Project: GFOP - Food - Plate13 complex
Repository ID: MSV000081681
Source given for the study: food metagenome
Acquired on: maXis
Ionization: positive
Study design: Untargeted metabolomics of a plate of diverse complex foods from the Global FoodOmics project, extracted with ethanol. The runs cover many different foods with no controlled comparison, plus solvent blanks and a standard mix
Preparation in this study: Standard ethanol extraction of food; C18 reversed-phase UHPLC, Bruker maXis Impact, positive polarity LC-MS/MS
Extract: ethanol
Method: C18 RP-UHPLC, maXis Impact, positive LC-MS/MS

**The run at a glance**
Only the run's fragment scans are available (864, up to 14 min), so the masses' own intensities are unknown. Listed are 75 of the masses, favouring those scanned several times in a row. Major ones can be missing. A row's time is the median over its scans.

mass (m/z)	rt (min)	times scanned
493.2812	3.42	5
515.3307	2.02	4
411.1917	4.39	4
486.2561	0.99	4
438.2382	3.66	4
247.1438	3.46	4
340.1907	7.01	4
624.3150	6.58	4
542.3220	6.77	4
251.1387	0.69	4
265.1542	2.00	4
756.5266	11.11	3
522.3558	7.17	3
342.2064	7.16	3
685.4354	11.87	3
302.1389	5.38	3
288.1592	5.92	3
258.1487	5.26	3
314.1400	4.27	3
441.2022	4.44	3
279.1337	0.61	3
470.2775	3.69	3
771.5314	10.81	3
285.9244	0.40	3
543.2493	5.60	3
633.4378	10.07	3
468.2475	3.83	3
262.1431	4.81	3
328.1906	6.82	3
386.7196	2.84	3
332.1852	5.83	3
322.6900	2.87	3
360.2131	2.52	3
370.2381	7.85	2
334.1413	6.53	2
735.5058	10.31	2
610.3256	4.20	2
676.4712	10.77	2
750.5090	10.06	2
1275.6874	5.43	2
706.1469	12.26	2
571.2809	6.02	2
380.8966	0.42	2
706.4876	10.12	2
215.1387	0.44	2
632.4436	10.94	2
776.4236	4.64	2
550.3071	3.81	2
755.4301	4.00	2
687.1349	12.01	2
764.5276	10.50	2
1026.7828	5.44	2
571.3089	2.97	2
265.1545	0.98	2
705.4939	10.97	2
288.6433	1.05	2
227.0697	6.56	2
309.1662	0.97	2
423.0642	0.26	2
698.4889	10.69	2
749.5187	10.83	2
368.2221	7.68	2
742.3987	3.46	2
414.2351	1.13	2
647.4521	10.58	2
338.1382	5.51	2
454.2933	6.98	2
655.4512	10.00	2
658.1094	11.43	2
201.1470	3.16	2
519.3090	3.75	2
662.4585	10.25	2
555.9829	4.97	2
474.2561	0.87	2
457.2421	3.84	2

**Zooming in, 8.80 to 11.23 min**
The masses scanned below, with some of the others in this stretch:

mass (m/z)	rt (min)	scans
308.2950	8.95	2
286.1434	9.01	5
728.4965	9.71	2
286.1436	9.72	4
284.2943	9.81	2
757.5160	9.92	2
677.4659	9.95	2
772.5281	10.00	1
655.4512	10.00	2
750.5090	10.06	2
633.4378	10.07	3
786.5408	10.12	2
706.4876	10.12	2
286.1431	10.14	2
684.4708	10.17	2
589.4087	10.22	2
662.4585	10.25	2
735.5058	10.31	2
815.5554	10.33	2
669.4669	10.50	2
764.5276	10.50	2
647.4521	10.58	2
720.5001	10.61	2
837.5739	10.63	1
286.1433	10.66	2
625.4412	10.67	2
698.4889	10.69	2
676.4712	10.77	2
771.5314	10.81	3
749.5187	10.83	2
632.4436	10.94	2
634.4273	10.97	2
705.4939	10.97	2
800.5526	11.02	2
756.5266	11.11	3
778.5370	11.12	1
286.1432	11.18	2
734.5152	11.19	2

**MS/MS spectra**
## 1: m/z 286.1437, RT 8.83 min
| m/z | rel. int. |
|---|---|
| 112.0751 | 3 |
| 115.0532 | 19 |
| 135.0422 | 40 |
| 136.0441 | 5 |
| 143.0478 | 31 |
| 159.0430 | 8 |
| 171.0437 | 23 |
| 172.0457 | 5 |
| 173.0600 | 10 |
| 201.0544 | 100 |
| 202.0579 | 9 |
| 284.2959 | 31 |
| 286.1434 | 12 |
Level 2: Piperine | C17H19NO3 | [M+H]+ | O=C(C=CC=Cc1ccc2c(c1)OCO2)N1CCCCC1

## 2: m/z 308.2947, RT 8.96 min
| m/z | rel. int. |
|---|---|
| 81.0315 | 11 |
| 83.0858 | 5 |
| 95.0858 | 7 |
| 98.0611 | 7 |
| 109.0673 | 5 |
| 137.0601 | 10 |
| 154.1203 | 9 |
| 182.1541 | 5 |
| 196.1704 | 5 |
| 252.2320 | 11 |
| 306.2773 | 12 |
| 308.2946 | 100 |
Precursor loses C4H8 to 252.2320. The ion is C20H38NO+.

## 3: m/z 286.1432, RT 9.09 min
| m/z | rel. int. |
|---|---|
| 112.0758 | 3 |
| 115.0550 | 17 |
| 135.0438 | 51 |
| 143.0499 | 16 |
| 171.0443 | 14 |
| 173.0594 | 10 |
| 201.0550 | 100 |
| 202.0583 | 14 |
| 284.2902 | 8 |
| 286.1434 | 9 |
Level 2: Piperine | C17H19NO3 | [M+H]+ | O=C(C=CC=Cc1ccc2c(c1)OCO2)N1CCCCC1

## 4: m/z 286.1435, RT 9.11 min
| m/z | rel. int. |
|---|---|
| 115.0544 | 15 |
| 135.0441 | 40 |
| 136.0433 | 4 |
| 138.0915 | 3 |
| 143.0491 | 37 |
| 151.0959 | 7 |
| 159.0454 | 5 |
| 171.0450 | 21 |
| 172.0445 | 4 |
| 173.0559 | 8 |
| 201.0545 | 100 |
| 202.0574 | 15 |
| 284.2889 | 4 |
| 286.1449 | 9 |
Fragment formulas: 201.0545 C12H9O3+, 143.0491 C10H7O+, 135.0441 C8H7O2+, 115.0544 C9H7+. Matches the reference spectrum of Piperine. Formula C17H19NO3, ion [M+H]+, structure O=C(C=CC=Cc1ccc2c(c1)OCO2)N1CCCCC1. Class: Alkaloids and derivatives.

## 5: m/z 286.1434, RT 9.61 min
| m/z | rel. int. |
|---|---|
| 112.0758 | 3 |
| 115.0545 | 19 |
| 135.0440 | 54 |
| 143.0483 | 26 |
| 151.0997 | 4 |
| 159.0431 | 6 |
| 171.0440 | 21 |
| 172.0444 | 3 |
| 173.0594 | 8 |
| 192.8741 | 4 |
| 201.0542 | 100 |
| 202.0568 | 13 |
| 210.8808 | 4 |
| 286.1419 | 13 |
[M+H]+, C17H19NO3, O=C(C=CC=Cc1ccc2c(c1)OCO2)N1CCCCC1, Piperine [level 2]. Compound class: Alkaloids and derivatives.

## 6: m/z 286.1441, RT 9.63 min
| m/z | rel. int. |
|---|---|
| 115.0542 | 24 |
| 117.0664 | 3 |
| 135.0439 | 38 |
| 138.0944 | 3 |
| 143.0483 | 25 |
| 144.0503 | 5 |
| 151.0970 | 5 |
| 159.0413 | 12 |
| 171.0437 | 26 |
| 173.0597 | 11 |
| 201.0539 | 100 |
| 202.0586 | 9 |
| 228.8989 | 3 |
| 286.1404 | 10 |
Level 2: Piperine | C17H19NO3 | [M+H]+ | O=C(C=CC=Cc1ccc2c(c1)OCO2)N1CCCCC1. Class: Alkaloids and derivatives.

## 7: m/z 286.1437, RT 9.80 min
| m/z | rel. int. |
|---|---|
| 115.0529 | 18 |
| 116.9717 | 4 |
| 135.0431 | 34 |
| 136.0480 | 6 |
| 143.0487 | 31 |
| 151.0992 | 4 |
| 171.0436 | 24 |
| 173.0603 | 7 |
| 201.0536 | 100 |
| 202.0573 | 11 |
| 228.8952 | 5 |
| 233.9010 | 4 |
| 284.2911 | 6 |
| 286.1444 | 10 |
C17H19NO3, seen as [M+H]+. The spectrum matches Piperine, c12cc(C=CC=CC(=O)N3CCCCC3)ccc1OCO2 (MSI level 2). Belongs to Alkaloids and derivatives.

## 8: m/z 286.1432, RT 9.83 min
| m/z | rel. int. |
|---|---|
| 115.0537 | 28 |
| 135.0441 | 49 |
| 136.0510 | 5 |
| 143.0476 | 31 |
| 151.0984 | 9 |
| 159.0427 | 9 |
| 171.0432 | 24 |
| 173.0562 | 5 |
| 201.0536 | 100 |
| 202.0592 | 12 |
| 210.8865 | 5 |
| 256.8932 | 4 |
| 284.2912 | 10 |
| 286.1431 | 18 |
[M+H]+ of Piperine (C17H19NO3); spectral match. O=C(C=CC=Cc1ccc2c(c1)OCO2)N1CCCCC1. Class: Alkaloids and derivatives.

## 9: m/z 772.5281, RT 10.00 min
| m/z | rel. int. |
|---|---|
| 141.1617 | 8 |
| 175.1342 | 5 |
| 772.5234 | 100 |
Ion formula probably C43H76NNaO7P+. This ion alone may not settle the call.

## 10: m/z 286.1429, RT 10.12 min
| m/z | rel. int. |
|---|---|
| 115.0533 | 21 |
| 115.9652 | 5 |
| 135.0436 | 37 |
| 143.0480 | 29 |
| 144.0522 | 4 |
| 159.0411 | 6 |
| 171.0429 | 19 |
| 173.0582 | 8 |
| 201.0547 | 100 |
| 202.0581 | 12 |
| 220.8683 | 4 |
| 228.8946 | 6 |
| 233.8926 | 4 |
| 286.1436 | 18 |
The precursor loses C5H11N (piperidine) to 201.0547. C17H19NO3, seen as [M+H]+. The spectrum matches Piperine, O=C(C=CC=Cc1ccc2c(c1)OCO2)N1CCCCC1 (MSI level 2). Compound class: Alkaloids and derivatives.

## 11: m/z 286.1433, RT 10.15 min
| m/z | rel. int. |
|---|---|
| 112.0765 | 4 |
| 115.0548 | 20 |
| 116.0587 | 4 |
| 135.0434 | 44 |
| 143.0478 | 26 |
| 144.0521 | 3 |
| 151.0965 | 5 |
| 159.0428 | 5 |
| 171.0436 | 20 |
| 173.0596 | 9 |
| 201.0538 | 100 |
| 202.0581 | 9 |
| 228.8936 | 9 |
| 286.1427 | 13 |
Fragments: 201.0538 C12H9O3+, 143.0478 C10H7O+, 135.0434 C8H7O2+, 115.0548 C9H7+. C17H19NO3, seen as [M+H]+. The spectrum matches Piperine, O=C(C=CC=Cc1ccc2c(c1)OCO2)N1CCCCC1 (MSI level 2).

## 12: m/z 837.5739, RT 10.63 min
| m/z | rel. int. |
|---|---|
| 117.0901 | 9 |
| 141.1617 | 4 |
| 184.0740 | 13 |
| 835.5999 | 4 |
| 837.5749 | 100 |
Ion formula probably C46H82N2O9P+.

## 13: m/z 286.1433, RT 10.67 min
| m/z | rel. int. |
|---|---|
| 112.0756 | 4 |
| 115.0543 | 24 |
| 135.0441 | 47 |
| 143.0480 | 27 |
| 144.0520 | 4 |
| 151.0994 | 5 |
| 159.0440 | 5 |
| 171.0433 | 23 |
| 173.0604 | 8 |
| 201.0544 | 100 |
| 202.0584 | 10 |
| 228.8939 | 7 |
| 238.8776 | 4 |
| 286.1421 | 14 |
Fragments: 201.0544 C12H9O3+, 171.0433 C11H7O2+, 159.0440 C10H7O2+, 143.0480 C10H7O+, 135.0441 C8H7O2+, 115.0543 C9H7+. Level 3: C17H19NO3 | [M+H]+ | Piperine or isomer | O=C(C=CC=Cc1ccc2c(c1)OCO2)N1CCCCC1

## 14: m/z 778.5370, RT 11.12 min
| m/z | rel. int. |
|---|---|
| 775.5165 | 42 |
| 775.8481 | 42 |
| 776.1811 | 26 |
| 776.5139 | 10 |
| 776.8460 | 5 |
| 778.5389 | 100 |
Ion formula probably C44H77NO8P+.

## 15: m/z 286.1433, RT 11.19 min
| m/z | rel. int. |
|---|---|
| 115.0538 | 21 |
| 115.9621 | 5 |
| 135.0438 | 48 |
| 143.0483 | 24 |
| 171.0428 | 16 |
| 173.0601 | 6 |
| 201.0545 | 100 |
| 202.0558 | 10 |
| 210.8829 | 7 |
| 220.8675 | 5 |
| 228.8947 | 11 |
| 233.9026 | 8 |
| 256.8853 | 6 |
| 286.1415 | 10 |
Formula C17H19NO3, ion [M+H]+. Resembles Piperine (O=C(C=CC=Cc1ccc2c(c1)OCO2)N1CCCCC1) but not peak for peak; possibly an isomer.

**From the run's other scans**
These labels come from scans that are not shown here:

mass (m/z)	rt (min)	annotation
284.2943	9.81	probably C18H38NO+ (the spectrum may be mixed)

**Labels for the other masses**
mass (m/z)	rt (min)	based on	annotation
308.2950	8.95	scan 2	probably C20H38NO+
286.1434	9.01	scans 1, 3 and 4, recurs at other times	putatively Piperine, C17H19NO3 [M+H]+ (perhaps background, or a peak's tail)
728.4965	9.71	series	probably a PEG-type polymer or detergent, in a series 44.026 Da apart in neutral mass
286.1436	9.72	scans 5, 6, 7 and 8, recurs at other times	putatively Piperine, C17H19NO3 [M+H]+ (perhaps background, or a peak's tail)
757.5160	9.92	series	probably a PEG-type polymer or detergent, in a series 44.026 Da apart in neutral mass
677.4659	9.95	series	probably a PEG-type polymer or detergent, in a series 44.026 Da apart in neutral mass
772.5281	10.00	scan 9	tentatively C43H76NNaO7P+, in a PEG-type series, so probably a contaminant
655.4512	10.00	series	probably a PEG-type polymer or detergent, in a series 44.026 Da apart in neutral mass
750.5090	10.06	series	probably a PEG-type polymer or detergent, in a series 44.026 Da apart in neutral mass
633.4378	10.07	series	probably a PEG-type polymer or detergent, in a series 44.026 Da apart in neutral mass
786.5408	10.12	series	probably a PEG-type polymer or detergent, in a series 44.026 Da apart in neutral mass
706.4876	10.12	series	probably a PEG-type polymer or detergent, in a series 44.026 Da apart in neutral mass
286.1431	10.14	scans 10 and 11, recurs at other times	putatively Piperine, C17H19NO3 [M+H]+ (perhaps background, or a peak's tail)
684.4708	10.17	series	probably a PEG-type polymer or detergent, in a series 44.026 Da apart in neutral mass
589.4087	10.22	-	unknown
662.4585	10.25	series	probably a PEG-type polymer or detergent, in a series 44.026 Da apart in neutral mass
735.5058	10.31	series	probably a PEG-type polymer or detergent, in a series 44.026 Da apart in neutral mass
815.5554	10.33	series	probably a PEG-type polymer or detergent, in a series 44.026 Da apart in neutral mass
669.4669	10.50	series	probably a PEG-type polymer or detergent, in a series 44.026 Da apart in neutral mass
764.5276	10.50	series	probably a PEG-type polymer or detergent, in a series 44.026 Da apart in neutral mass
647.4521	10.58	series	probably a PEG-type polymer or detergent, in a series 44.026 Da apart in neutral mass
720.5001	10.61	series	probably a PEG-type polymer or detergent, in a series 44.026 Da apart in neutral mass
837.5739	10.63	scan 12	tentatively C46H82N2O9P+
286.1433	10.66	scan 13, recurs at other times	tentatively Piperine or an isomer, C17H19NO3 [M+H]+ (perhaps background, or a peak's tail)
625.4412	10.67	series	probably a PEG-type polymer or detergent, in a series 44.026 Da apart in neutral mass
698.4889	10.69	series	probably a PEG-type polymer or detergent, in a series 44.026 Da apart in neutral mass
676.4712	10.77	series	probably a PEG-type polymer or detergent, in a series 44.026 Da apart in neutral mass
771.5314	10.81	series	probably a PEG-type polymer or detergent, in a series 44.026 Da apart in neutral mass
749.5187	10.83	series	probably a PEG-type polymer or detergent, in a series 44.026 Da apart in neutral mass
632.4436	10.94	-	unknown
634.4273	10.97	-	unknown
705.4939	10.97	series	probably a PEG-type polymer or detergent, in a series 44.026 Da apart in neutral mass
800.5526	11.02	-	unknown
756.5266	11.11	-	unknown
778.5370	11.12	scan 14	tentatively C44H77NO8P+
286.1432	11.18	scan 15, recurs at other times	tentatively Piperine or an isomer, C17H19NO3 [M+H]+ (perhaps background, or a peak's tail)
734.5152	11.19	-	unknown